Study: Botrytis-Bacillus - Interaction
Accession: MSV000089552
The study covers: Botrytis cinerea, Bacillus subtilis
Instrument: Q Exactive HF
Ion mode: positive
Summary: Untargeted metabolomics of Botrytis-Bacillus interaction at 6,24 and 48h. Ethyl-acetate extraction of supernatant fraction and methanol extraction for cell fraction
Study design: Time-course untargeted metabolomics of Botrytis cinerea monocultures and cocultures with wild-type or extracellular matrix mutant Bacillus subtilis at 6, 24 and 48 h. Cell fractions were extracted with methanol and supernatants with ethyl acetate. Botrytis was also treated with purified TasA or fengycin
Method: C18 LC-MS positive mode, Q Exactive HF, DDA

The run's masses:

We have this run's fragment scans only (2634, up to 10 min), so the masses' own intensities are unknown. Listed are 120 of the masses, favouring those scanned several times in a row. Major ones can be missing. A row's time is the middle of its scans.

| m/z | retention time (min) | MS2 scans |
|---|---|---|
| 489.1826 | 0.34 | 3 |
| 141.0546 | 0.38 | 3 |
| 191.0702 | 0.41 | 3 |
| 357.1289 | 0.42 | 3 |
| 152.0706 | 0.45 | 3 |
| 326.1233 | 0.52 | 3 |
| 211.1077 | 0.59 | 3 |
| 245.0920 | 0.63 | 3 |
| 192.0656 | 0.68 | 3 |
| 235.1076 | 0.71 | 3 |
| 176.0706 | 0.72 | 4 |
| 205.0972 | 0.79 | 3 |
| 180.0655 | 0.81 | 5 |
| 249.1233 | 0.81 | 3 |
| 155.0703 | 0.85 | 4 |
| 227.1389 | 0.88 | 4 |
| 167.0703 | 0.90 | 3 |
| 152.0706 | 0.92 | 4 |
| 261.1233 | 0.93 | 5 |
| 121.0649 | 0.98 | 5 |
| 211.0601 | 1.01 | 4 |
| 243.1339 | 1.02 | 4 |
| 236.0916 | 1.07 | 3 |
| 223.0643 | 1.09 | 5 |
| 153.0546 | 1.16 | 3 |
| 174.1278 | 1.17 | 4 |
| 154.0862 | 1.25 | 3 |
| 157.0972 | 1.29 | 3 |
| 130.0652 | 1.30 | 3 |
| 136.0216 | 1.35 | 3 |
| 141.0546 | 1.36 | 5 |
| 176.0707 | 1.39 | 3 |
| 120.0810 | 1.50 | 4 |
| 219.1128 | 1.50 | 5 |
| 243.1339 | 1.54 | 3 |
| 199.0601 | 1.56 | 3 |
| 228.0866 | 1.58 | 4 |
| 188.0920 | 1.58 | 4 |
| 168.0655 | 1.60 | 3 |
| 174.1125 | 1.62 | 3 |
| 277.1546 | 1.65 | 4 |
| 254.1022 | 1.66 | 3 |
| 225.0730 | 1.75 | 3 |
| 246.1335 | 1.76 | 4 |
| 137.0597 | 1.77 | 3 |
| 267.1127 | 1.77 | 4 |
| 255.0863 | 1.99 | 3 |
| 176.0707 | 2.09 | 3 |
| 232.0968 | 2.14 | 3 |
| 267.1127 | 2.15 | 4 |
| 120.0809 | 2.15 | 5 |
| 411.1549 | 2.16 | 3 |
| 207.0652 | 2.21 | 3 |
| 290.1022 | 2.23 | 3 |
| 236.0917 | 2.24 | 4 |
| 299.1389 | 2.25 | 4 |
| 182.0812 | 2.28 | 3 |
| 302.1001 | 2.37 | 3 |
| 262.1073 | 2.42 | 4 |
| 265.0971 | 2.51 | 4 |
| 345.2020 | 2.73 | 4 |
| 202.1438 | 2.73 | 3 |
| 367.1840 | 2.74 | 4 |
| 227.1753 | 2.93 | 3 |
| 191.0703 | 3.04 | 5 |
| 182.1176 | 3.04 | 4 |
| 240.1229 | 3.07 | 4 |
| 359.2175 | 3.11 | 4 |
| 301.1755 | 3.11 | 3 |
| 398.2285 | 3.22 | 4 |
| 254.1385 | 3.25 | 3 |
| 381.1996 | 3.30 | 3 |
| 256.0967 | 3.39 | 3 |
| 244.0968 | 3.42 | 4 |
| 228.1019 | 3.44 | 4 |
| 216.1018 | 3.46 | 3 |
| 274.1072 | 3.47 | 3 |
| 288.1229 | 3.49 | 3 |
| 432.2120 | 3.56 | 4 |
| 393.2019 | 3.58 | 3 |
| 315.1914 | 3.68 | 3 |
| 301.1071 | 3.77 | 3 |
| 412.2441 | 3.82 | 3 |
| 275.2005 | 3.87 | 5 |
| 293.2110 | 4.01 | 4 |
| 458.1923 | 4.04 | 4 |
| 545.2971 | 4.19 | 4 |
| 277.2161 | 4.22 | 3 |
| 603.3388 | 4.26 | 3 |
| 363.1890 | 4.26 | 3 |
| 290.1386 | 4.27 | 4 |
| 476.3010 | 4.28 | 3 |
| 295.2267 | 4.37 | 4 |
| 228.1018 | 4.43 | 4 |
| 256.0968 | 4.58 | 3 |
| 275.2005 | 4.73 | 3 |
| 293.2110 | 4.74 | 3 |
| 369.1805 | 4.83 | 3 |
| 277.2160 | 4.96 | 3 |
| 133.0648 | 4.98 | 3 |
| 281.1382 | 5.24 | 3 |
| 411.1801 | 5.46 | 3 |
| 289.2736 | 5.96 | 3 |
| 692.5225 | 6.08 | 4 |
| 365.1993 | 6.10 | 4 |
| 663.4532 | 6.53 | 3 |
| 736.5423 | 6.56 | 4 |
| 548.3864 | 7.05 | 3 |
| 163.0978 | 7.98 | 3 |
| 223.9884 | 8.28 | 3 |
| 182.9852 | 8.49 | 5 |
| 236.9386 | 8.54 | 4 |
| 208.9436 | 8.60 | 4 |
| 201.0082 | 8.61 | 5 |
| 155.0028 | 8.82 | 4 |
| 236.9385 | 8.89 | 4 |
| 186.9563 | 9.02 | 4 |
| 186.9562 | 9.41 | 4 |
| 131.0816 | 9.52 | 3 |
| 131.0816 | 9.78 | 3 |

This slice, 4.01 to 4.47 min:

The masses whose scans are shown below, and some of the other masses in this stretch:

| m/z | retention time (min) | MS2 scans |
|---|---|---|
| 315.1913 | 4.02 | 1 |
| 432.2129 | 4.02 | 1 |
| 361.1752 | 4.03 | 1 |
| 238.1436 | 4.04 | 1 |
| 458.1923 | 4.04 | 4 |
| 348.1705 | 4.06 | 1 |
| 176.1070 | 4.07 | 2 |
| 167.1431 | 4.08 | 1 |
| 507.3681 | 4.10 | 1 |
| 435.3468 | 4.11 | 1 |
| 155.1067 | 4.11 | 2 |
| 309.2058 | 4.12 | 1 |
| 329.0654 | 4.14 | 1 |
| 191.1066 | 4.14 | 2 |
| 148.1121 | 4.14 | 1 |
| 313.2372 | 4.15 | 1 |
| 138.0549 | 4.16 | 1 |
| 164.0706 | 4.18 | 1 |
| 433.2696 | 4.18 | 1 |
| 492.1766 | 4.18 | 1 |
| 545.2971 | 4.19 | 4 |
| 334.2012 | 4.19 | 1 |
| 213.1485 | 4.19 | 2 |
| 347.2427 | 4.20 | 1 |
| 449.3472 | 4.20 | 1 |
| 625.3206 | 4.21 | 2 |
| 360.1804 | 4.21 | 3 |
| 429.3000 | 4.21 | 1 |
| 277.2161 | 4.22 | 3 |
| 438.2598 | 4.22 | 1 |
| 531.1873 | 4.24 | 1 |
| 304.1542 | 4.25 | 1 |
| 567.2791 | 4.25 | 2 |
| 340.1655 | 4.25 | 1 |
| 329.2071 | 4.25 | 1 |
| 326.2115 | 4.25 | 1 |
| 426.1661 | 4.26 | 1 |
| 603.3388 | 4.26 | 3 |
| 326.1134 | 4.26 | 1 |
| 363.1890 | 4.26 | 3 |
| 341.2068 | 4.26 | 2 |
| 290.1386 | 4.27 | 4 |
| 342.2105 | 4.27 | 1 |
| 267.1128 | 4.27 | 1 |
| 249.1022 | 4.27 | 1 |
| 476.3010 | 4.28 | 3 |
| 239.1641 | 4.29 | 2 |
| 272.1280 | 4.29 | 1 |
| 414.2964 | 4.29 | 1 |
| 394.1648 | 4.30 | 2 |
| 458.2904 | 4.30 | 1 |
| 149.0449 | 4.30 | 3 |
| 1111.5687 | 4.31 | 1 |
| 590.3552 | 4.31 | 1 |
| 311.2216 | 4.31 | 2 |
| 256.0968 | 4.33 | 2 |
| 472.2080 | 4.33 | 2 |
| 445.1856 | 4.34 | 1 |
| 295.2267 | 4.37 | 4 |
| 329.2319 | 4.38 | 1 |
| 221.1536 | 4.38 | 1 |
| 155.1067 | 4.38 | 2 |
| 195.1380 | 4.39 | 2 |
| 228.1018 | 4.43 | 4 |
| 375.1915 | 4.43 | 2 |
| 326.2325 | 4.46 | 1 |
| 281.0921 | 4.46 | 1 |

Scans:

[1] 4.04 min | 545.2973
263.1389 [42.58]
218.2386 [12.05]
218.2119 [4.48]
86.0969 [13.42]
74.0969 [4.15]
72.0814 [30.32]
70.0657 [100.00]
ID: Best ion formula, uncertain: C28H41N4O7+. Confidence 0.86.
Peaks: 263.1389 C14H19N2O3+ | 218.2119 C12H28NO2+ | 86.0969 C5H12N+ | 74.0969 C4H12N+ | 72.0814 C4H10N+ | 70.0657 C4H8N+

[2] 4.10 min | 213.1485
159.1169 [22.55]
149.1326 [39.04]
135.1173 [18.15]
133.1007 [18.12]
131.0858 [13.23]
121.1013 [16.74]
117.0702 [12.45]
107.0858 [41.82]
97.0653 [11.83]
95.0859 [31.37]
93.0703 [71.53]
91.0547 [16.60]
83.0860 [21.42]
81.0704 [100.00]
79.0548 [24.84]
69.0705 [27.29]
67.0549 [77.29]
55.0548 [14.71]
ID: Composition C12H21O3+; not identified further. Confidence 1.00.
Peaks: 159.1169 C12H15+ (3 H2O lost) | 149.1326 C11H17+ (CH2O2 + H2O lost) | 135.1173 C10H15+ (C2H6O3 lost) | 133.1007 C10H13+ | 131.0858 C10H11+ | 121.1013 C9H13+ (C3H8O3 lost) | 117.0702 C9H9+ | 107.0858 C8H11+ (C4H10O3 lost) | 97.0653 C6H9O+ (C6H12O2 lost) | 95.0859 C7H11+ (C5H10O3 lost) | 93.0703 C7H9+ (C5H12O3 lost) | 91.0547 C7H7+ | 83.0860 C6H11+ (C6H10O3 lost) | 81.0704 C6H9+ (C6H12O3 lost) | 79.0548 C6H7+ (C6H14O3 lost) | 69.0705 C5H9+ (C7H12O3 lost) | 67.0549 C5H7+ (C7H14O3 lost) | 55.0548 C4H7+ (C8H14O3 lost)
Structure candidates for C12H22O4 [M+H-H2O]+, most likely first: Dodecanedioic acid, O=C(O)CCCCCCCCCCC(=O)O (13%) | other (87%)

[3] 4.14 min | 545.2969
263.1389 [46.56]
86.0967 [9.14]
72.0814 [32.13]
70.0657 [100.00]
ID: Best ion formula, uncertain: C28H41N4O7+. Confidence 0.86.
Peaks: 263.1389 C14H19N2O3+ | 86.0967 C5H12N+ | 72.0814 C4H10N+ | 70.0657 C4H8N+

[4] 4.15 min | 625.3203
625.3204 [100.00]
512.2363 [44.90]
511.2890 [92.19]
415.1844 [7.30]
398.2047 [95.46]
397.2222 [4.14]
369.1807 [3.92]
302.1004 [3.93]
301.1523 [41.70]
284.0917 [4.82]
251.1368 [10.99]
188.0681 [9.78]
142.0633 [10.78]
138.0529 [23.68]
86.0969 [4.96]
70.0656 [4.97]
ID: Likely formula C31H46N4O8 ([M+Na]+, ion C31H46N4NaO8+). Confidence 0.86.
Peaks: 625.3204 precursor | 511.2890 C26H40N4NaO5+ (C5H6O3 lost) | 398.2047 C19H30N2O7+• | 302.1004 C14H17NNaO5+ | 284.0917 C16H14NO4+ | 251.1368 C11H20N2NaO3+ | 188.0681 C9H11NNaO2+ | 142.0633 C8H9NNa+ | 138.0529 C5H9NNaO2+ | 86.0969 C5H12N+ | 70.0656 C4H8N+

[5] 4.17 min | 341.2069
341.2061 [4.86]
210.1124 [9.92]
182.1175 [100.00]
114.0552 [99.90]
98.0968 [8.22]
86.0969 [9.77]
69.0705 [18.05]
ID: Likely formula C17H28N2O5 ([M+H]+, ion C17H29N2O5+). Confidence 0.89. Likely class: Carboxylic acids and derivatives.
Peaks: 341.2061 precursor | 210.1124 C11H16NO3+ (C6H13NO2 lost) | 182.1175 C10H16NO2+ (C7H13NO3 lost) | 114.0552 C5H8NO2+ | 98.0968 C6H12N+ | 86.0969 C5H12N+ | 69.0705 C5H9+

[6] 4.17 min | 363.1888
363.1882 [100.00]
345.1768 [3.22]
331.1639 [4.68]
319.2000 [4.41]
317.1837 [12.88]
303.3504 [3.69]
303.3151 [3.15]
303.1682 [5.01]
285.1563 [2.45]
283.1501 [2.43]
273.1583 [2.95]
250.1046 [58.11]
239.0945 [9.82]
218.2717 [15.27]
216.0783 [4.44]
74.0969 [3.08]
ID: Appears at about the same time as scan 5, and the two masses fit one molecule, C17H28N2O5, as [M+H]+ there and [M+Na]+ here. The ion is then C17H28N2NaO5+.

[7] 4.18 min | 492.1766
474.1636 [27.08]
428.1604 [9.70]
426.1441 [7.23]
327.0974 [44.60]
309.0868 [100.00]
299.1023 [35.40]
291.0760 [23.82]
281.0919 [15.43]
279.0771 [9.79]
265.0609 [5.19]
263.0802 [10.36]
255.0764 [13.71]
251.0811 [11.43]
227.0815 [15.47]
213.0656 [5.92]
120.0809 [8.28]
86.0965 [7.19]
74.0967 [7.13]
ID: Likely formula C26H25N3O7 ([M+H]+, ion C26H26N3O7+). Confidence 0.98.
Peaks: 428.1604 C25H22N3O4+ (CH2O2 + H2O lost) | 309.0868 C17H13N2O4+ (C9H13NO3 lost) | 281.0919 C16H13N2O3+ | 279.0771 C16H11N2O3+ | 265.0609 C15H9N2O3+ | 263.0802 C13H13NO5+• | 255.0764 C14H11N2O3+ | 227.0815 C13H11N2O2+ | 213.0656 C12H9N2O2+ | 120.0809 C8H10N+ | 86.0965 C5H12N+ | 74.0967 C4H12N+

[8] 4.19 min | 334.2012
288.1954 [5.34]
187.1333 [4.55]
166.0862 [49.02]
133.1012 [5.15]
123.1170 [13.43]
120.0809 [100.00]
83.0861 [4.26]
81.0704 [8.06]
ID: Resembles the [M+H]+ spectrum of 3-hydroxynonanoyl phenylalanine (CCCCCCC(O)CC(=O)NC(Cc1ccccc1)C(=O)O, m/z 322.2013); the precursor differs by +C. Likely C19H27NO4, observed as [M+H]+. The formula is firmer than the structure.
Peaks: 166.0862 C9H12NO2+ (C10H16O2 lost) | 133.1012 C10H13+ | 123.1170 C9H15+ | 120.0809 C8H10N+ | 81.0704 C6H9+

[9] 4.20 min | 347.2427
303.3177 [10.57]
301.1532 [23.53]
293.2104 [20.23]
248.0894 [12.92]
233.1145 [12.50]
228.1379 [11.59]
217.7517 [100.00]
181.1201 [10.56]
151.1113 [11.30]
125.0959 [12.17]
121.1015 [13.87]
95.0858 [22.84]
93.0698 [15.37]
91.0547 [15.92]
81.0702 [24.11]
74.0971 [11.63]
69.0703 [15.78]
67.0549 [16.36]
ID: Best ion formula, uncertain: C18H35O6+.

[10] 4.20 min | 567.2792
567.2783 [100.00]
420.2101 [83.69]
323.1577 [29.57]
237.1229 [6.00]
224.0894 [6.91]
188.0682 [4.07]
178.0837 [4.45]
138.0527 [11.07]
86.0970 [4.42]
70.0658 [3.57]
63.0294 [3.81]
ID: Likely formula C28H40N4O7 ([M+Na]+, ion C28H40N4NaO7+).

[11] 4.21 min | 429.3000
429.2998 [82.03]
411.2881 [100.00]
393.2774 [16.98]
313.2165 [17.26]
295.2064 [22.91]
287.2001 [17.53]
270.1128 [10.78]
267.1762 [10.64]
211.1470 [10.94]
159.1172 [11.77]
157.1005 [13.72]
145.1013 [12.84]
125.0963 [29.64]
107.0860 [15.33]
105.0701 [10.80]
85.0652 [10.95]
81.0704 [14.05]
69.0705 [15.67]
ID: Composition C27H41O4+; not identified further.

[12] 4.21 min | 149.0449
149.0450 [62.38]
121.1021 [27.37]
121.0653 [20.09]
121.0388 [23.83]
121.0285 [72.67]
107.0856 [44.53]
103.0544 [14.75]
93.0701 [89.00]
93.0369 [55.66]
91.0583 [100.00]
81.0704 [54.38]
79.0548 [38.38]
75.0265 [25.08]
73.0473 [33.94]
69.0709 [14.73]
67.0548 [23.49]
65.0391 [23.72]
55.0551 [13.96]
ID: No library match. Formula: undetermined. Small ions: 79.0548 C6H7+.

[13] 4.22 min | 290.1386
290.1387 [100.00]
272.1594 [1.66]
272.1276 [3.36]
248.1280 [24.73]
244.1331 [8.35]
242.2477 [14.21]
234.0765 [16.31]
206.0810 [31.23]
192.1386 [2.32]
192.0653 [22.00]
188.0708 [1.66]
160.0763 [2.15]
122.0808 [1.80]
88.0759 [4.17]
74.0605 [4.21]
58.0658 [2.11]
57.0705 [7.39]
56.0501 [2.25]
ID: Likely formula C16H19NO4 ([M+H]+, ion C16H20NO4+). Confidence 0.86.
Peaks: 290.1387 precursor | 248.1280 C14H18NO3+ (C2H2O lost) | 244.1331 C15H18NO2+ (CH2O2 lost) | 234.0765 C12H12NO4+ (C4H8 lost) | 206.0810 C11H12NO3+ (C5H8O lost) | 192.1386 C12H18NO+ (C4H2O3 lost) | 192.0653 C10H10NO3+ (C6H10O lost) | 188.0708 C11H10NO2+ (C5H10O2 lost) | 160.0763 C10H10NO+ (C6H10O3 lost) | 122.0808 C4H12NO3+ (C12H8O lost) | 88.0759 C4H10NO+ | 74.0605 C3H8NO+ | 58.0658 C3H8N+ | 57.0705 C4H9+ | 56.0501 C3H6N+

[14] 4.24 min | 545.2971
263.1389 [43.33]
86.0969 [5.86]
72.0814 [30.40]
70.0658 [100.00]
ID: Elutes with scan 10, and together they fit one molecule, C28H40N4O7, as [M+Na]+ there and [M+H]+ here. The ion is then C28H41N4O7+.
Peaks: 263.1389 C14H19N2O3+ | 86.0969 C5H12N+ | 72.0814 C4H10N+ | 70.0658 C4H8N+

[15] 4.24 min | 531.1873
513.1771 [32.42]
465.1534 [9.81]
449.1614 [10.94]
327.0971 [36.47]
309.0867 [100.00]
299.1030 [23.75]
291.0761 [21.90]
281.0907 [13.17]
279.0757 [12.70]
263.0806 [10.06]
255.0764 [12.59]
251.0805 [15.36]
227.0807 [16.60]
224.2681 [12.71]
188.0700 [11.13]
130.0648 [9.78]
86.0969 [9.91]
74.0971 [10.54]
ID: Likely formula C28H26N4O7 ([M+H]+, ion C28H27N4O7+).

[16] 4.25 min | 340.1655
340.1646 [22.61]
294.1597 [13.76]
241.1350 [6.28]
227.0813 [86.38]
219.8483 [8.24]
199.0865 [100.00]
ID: Tentatively Cc1nc(C(=O)NC(CC(C)C)C(=O)O)cc2c1[nH]c1ccccc12 or a related isomer (C19H21N3O3, [M+H]+). Confidence 0.51.
Peaks: 340.1646 precursor | 241.1350 C15H17N2O+ (C4H5NO2 lost) | 227.0813 C13H11N2O2+ (C6H11NO lost) | 199.0865 C12H11N2O+ (C7H11NO2 lost)

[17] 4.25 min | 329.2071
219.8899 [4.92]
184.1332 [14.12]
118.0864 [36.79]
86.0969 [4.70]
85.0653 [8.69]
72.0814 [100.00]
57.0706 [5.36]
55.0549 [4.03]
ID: Likely formula C16H28N2O5 ([M+H]+, ion C16H29N2O5+). Confidence 0.97. Likely class: Carboxylic acids and derivatives.
Peaks: 184.1332 C10H18NO2+ (C6H11NO3 lost) | 118.0864 C5H12NO2+ | 86.0969 C5H12N+ | 85.0653 C5H9O+ | 72.0814 C4H10N+ | 57.0706 C4H9+ | 55.0549 C4H7+
Structure candidates for C16H28N2O5 [M+H]+, most likely first: CC(C)CC(=O)C(=O)NC(C(=O)NC(C(=O)O)C(C)C)C(C)C (in silico) (10%) | other (90%)

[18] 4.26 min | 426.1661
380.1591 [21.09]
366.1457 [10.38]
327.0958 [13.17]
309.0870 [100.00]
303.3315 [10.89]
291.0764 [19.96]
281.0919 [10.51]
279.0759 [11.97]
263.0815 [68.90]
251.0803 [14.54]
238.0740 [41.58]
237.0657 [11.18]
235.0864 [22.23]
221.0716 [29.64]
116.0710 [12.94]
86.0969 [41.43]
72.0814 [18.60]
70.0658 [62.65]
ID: Best ion formula, uncertain: C22H24N3O6+. Confidence 0.57.
Peaks: 366.1457 C20H20N3O4+ (C2H4O2 lost) | 309.0870 C17H13N2O4+ (C5H11NO2 lost) | 291.0764 C17H11N2O3+ (C5H13NO3 lost) | 281.0919 C16H13N2O3+ (C6H11NO3 lost) | 263.0815 C16H11N2O2+ (C6H13NO4 lost) | 251.0803 C12H13NO5+• | 238.0740 C14H10N2O2+• | 237.0657 C14H9N2O2+ (C8H15NO4 lost) | 235.0864 C15H11N2O+ (C7H13NO5 lost) | 221.0716 C14H9N2O+ | 116.0710 C5H10NO2+ | 86.0969 C5H12N+ | 72.0814 C4H10N+ | 70.0658 C4H8N+

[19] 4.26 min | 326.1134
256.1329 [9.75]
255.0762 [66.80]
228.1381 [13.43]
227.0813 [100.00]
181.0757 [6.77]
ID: Likely formula C17H15N3O4 ([M+H]+, ion C17H16N3O4+). Confidence 1.00.
Peaks: 255.0762 C14H11N2O3+ (C3H5NO lost) | 227.0813 C13H11N2O2+ (C4H5NO2 lost) | 181.0757 C12H9N2+ (C5H7NO4 lost)
Structure candidates for C17H15N3O4 [M+H]+, most likely first: CC(=O)c1nc(C(=O)NC(C)C(=O)O)cc2c1[nH]c1ccccc12 (in silico) (21%) | other (79%)

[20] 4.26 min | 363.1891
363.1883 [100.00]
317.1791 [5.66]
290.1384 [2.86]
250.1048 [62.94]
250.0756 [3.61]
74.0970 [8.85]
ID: Elutes with scan 5, and together they fit one molecule, C17H28N2O5, as [M+H]+ there and [M+Na]+ here. The ion is then C17H28N2NaO5+.
Peaks: 363.1883 precursor | 250.1048 C11H17NNaO4+ (C6H11NO lost) | 74.0970 C4H12N+
Structure candidates for C17H28N2O5 [M+Na]+, most likely first: Perindoprilat, CCCC(NC(C)C(=O)N1C(C(=O)O)CC2CCCCC21)C(=O)O (28%) | other (72%)

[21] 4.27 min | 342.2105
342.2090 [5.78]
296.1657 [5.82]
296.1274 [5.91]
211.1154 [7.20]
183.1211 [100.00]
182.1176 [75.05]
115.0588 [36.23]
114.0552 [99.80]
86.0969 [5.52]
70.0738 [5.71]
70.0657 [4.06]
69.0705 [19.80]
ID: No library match. Candidate ion formulas, none certain: C18H32NO3S+, score 0.35. Small ions: 114.0552 C5H8NO2+, 86.0969 C5H12N+, 69.0705 C5H9+.

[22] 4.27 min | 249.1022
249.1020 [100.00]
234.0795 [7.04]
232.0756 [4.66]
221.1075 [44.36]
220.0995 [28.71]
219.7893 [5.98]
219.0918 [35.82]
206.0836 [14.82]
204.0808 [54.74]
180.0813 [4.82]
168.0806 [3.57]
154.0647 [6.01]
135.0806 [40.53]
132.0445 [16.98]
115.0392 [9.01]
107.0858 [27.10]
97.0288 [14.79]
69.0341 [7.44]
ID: Composition C16H13N2O+; not identified further. Confidence 1.00.
Peaks: 249.1020 precursor | 234.0795 C15H10N2O+• | 232.0756 C16H10NO+ (NH3 lost) | 221.1075 C15H13N2+ (CO lost) | 220.0995 C15H12N2+• | 219.0918 C15H11N2+ (CH2O lost) | 204.0808 C15H10N+ (CH3NO lost) | 180.0813 C13H10N+ (C3H3NO lost) | 168.0806 C12H10N+ (C4H3NO lost) | 154.0647 C11H8N+ (C5H5NO lost) | 132.0445 C8H6NO+ (C8H7N lost) | 69.0341 C4H5O+ (C12H8N2 lost)

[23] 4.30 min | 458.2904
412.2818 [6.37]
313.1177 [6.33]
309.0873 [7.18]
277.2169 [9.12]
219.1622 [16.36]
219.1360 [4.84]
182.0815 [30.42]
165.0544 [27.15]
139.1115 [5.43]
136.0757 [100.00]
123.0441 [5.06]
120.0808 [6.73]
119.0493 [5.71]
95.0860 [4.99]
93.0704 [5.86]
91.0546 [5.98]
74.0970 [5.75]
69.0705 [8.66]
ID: Likely formula C27H39NO5 ([M+H]+, ion C27H40NO5+). Confidence 0.87. Likely class: Carboxylic acids and derivatives.
Peaks: 277.2169 C18H29O2+ (C9H11NO3 lost) | 219.1622 C14H21NO+• | 182.0815 C9H12NO3+ | 165.0544 C9H9O3+ | 139.1115 C9H15O+ | 136.0757 C8H10NO+ | 123.0441 C7H7O2+ | 120.0808 C8H10N+ | 119.0493 C8H7O+ | 95.0860 C7H11+ | 93.0704 C7H9+ | 91.0546 C7H7+ | 74.0970 C4H12N+ | 69.0705 C5H9+

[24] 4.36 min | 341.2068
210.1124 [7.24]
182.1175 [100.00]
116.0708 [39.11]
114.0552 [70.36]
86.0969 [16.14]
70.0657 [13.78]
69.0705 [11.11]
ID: Likely formula C17H28N2O5 ([M+H]+, ion C17H29N2O5+). Confidence 0.91.
Peaks: 210.1124 C11H16NO3+ (C6H13NO2 lost) | 182.1175 C10H16NO2+ (C7H13NO3 lost) | 116.0708 C5H10NO2+ | 114.0552 C5H8NO2+ | 86.0969 C5H12N+ | 70.0657 C4H8N+ | 69.0705 C5H9+

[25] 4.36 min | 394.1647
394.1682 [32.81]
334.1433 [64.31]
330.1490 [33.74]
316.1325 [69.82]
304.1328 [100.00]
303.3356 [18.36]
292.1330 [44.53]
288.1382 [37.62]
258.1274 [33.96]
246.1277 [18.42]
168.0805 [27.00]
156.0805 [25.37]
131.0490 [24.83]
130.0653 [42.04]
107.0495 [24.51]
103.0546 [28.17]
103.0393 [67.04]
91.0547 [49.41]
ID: Likely formula C23H23NO5 ([M+H]+, ion C23H24NO5+). Confidence 0.74.
Peaks: 394.1682 precursor | 330.1490 C22H20NO2+ (CH2O2 + H2O lost) | 292.1330 C19H18NO2+ (C4H6O3 lost) | 288.1382 C20H18NO+ (C3H6O4 lost) | 246.1277 C18H16N+ (C5H8O5 lost) | 168.0805 C12H10N+ | 156.0805 C11H10N+ | 131.0490 C9H7O+ | 130.0653 C9H8N+ | 107.0495 C7H7O+ | 103.0546 C8H7+ | 103.0393 C4H7O3+ | 91.0547 C7H7+

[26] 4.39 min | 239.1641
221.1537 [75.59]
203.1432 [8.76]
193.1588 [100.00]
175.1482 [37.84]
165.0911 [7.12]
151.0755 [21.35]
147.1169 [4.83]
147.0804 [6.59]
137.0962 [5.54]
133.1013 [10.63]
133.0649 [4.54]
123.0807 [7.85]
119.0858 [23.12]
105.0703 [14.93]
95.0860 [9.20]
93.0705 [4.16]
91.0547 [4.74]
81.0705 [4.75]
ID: Neutral formula C14H22O3 ([M+H]+); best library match 3,4-Dimethyl-5-pentyl-2-furanpropanoic acid, SMILES CCCCCc1oc(CCC(=O)O)c(C)c1C. Regioisomers cannot be ruled out by MS2.
Peaks: 221.1537 C14H21O2+ (H2O lost) | 203.1432 C14H19O+ (2 H2O lost) | 193.1588 C13H21O+ (CH2O2 lost) | 175.1482 C13H19+ (CH2O2 + H2O lost) | 165.0911 C10H13O2+ (C4H10O lost) | 151.0755 C9H11O2+ (C5H12O lost) | 147.1169 C11H15+ (C3H8O3 lost) | 137.0962 C9H13O+ (C5H10O2 lost) | 133.1013 C10H13+ (C4H10O3 lost) | 123.0807 C8H11O+ (C6H12O2 lost) | 119.0858 C9H11+ (C5H12O3 lost) | 105.0703 C8H9+ (C6H14O3 lost) | 95.0860 C7H11+ (C7H12O3 lost) | 93.0705 C7H9+ (C7H14O3 lost) | 91.0547 C7H7+ (C7H16O3 lost) | 81.0705 C6H9+ (C8H14O3 lost)

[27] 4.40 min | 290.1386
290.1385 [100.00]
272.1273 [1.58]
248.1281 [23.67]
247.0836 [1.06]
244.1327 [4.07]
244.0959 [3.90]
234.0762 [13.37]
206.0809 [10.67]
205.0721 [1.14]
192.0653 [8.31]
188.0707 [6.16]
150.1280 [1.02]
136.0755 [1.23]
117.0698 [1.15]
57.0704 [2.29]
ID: Likely formula C16H19NO4 ([M+H]+, ion C16H20NO4+). Confidence 0.87.
Peaks: 290.1385 precursor | 248.1281 C14H18NO3+ (C2H2O lost) | 234.0762 C12H12NO4+ (C4H8 lost) | 206.0809 C11H12NO3+ (C5H8O lost) | 192.0653 C10H10NO3+ (C6H10O lost) | 188.0707 C11H10NO2+ (C5H10O2 lost) | 150.1280 C10H16N+ (C6H4O4 lost) | 136.0755 C8H10NO+ (C8H10O3 lost) | 117.0698 C9H9+ (C7H11NO4 lost) | 57.0704 C4H9+

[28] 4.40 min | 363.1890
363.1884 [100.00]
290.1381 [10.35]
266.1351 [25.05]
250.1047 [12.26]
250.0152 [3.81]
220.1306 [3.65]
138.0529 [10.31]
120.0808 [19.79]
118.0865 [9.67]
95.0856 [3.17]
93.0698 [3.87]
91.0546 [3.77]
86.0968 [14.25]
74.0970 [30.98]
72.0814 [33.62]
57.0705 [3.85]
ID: This mass peaks at the same time as that of scan 5, and together they fit one molecule, C17H28N2O5, as [M+H]+ there and [M+Na]+ here. The ion is then C17H28N2NaO5+.
Peaks: 363.1884 precursor | 250.1047 C11H17NNaO4+ (C6H11NO lost) | 220.1306 C11H19NNaO2+ (C6H9NO3 lost) | 138.0529 C5H9NNaO2+ | 120.0808 C8H10N+ | 118.0865 C5H12NO2+ | 95.0856 C7H11+ | 93.0698 C7H9+ | 91.0546 C7H7+ | 86.0968 C5H12N+ | 74.0970 C4H12N+ | 72.0814 C4H10N+ | 57.0705 C4H9+

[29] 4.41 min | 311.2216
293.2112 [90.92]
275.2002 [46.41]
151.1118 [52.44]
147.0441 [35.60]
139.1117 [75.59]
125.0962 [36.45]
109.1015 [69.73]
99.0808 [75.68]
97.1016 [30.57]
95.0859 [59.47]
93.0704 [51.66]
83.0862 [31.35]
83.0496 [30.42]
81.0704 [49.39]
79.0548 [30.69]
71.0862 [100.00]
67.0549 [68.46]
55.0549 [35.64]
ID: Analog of FA 18:3;O; mass difference +15.9949, +O. Formula C18H30O4, [M+H]+. Probably an extra oxygen (hydroxylated or oxidized form); the site is not known. Treat the relationship as a lead only.
Peaks: 293.2112 C18H29O3+ (H2O lost) | 151.1118 C10H15O+ (C8H16O3 lost) | 139.1117 C9H15O+ (C9H16O3 lost) | 125.0962 C8H13O+ (C10H18O3 lost) | 109.1015 C8H13+ | 99.0808 C6H11O+ | 97.1016 C7H13+ | 95.0859 C7H11+ | 93.0704 C7H9+ | 83.0862 C6H11+ | 83.0496 C5H7O+ | 81.0704 C6H9+ | 79.0548 C6H7+ | 71.0862 C5H11+ | 67.0549 C5H7+ | 55.0549 C4H7+

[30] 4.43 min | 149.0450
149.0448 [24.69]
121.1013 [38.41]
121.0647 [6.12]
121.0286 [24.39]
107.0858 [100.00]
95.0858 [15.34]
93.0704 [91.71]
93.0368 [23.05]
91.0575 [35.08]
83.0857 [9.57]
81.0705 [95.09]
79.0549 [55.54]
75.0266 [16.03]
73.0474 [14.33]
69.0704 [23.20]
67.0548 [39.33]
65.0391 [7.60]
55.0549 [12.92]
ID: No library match. Formula: undetermined. Small ions: 79.0549 C6H7+.

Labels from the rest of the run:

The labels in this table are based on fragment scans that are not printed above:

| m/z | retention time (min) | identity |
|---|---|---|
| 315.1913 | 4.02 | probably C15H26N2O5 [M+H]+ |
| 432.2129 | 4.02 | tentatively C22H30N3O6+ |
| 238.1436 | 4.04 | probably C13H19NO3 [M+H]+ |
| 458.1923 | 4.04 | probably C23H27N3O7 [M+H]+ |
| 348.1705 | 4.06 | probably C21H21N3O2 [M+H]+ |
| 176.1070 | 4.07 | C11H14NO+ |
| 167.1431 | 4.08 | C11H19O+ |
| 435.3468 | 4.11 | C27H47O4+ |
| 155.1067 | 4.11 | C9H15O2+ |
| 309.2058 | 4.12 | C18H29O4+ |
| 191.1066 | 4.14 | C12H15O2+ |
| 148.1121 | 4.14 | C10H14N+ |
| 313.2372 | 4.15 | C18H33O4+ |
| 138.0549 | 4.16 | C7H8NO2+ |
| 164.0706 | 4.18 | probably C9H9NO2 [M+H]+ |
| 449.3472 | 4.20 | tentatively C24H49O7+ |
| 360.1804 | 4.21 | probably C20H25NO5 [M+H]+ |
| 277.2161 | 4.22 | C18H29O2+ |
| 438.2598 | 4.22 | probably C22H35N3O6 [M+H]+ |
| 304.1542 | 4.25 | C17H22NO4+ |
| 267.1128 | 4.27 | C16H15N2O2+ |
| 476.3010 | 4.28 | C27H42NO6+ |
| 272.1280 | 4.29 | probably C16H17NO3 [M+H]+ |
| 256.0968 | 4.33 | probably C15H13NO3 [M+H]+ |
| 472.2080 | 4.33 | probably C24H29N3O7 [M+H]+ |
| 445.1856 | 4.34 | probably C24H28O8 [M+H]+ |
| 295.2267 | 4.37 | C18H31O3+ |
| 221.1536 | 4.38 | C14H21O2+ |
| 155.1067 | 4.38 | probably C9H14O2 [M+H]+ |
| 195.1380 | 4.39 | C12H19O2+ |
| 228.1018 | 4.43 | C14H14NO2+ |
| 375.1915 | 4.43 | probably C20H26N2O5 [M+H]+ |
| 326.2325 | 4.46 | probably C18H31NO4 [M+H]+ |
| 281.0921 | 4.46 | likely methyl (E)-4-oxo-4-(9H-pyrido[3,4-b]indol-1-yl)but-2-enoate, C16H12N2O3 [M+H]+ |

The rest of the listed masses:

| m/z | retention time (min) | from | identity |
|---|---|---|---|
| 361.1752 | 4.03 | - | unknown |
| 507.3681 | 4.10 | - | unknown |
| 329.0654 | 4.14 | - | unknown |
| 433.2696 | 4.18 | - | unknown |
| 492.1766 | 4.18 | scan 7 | probably C26H25N3O7 [M+H]+ |
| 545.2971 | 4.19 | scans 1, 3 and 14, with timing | probably [M+H]+ of the molecule that gives 567.2791 (C28H40N4O7) |
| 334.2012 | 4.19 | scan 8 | probably C19H27NO4 [M+H]+ |
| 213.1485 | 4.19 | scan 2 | C12H21O3+ |
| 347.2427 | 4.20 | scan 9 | tentatively C18H35O6+ |
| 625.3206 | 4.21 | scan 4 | probably C31H46N4O8 [M+Na]+ |
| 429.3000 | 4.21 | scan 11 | probably C27H41O4+ |
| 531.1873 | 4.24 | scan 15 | probably C28H26N4O7 [M+H]+ |
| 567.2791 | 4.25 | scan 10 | probably C28H40N4O7 [M+Na]+ |
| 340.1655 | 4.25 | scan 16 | tentatively Cc1nc(C(=O)NC(CC(C)C)C(=O)O)cc2c1[nH]c1ccccc12 or an isomer, C19H21N3O3 [M+H]+ |
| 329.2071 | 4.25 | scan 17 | probably C16H28N2O5 [M+H]+ |
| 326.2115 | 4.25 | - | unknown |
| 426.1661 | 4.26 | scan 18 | tentatively C22H24N3O6+ |
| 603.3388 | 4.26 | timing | probably [M+H]+ of the molecule that gives 625.3206 (C31H46N4O8) |
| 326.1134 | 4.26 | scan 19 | probably C17H15N3O4 [M+H]+ |
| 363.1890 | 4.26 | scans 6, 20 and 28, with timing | probably [M+Na]+ of the molecule that gives 341.2068 (C17H28N2O5) |
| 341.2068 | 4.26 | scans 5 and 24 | probably C17H28N2O5 [M+H]+ |
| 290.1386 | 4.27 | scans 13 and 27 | probably C16H19NO4 [M+H]+ |
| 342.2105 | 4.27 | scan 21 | unknown |
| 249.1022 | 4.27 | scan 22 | C16H13N2O+ |
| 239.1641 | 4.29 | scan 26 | putatively 3,4-Dimethyl-5-pentyl-2-furanpropanoic acid, C14H22O3 [M+H]+ |
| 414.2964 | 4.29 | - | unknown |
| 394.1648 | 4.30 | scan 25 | probably C23H23NO5 [M+H]+ |
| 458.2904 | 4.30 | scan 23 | probably C27H39NO5 [M+H]+ |
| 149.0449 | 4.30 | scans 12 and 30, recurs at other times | unknown (perhaps background, or a peak's tail) |
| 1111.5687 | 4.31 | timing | probably [2M+Na]+ of the molecule that gives 567.2791 (C28H40N4O7) |
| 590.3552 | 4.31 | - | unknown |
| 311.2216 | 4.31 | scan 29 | probably C18H30O4 [M+H]+ |
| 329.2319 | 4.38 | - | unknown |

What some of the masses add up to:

- At 4.21 min, 2 masses probably come from one molecule, C31H46N4O8: 625.3206 [M+Na]+ and 603.3388 [M+H]+.
- At 4.25 min, 3 masses probably come from one molecule, C28H40N4O7: 567.2791 [M+Na]+, 545.2971 [M+H]+ and 1111.5687 [2M+Na]+.
- At 4.26 min, 2 masses probably come from one molecule, C17H28N2O5: 341.2068 [M+H]+ and 363.1890 [M+Na]+.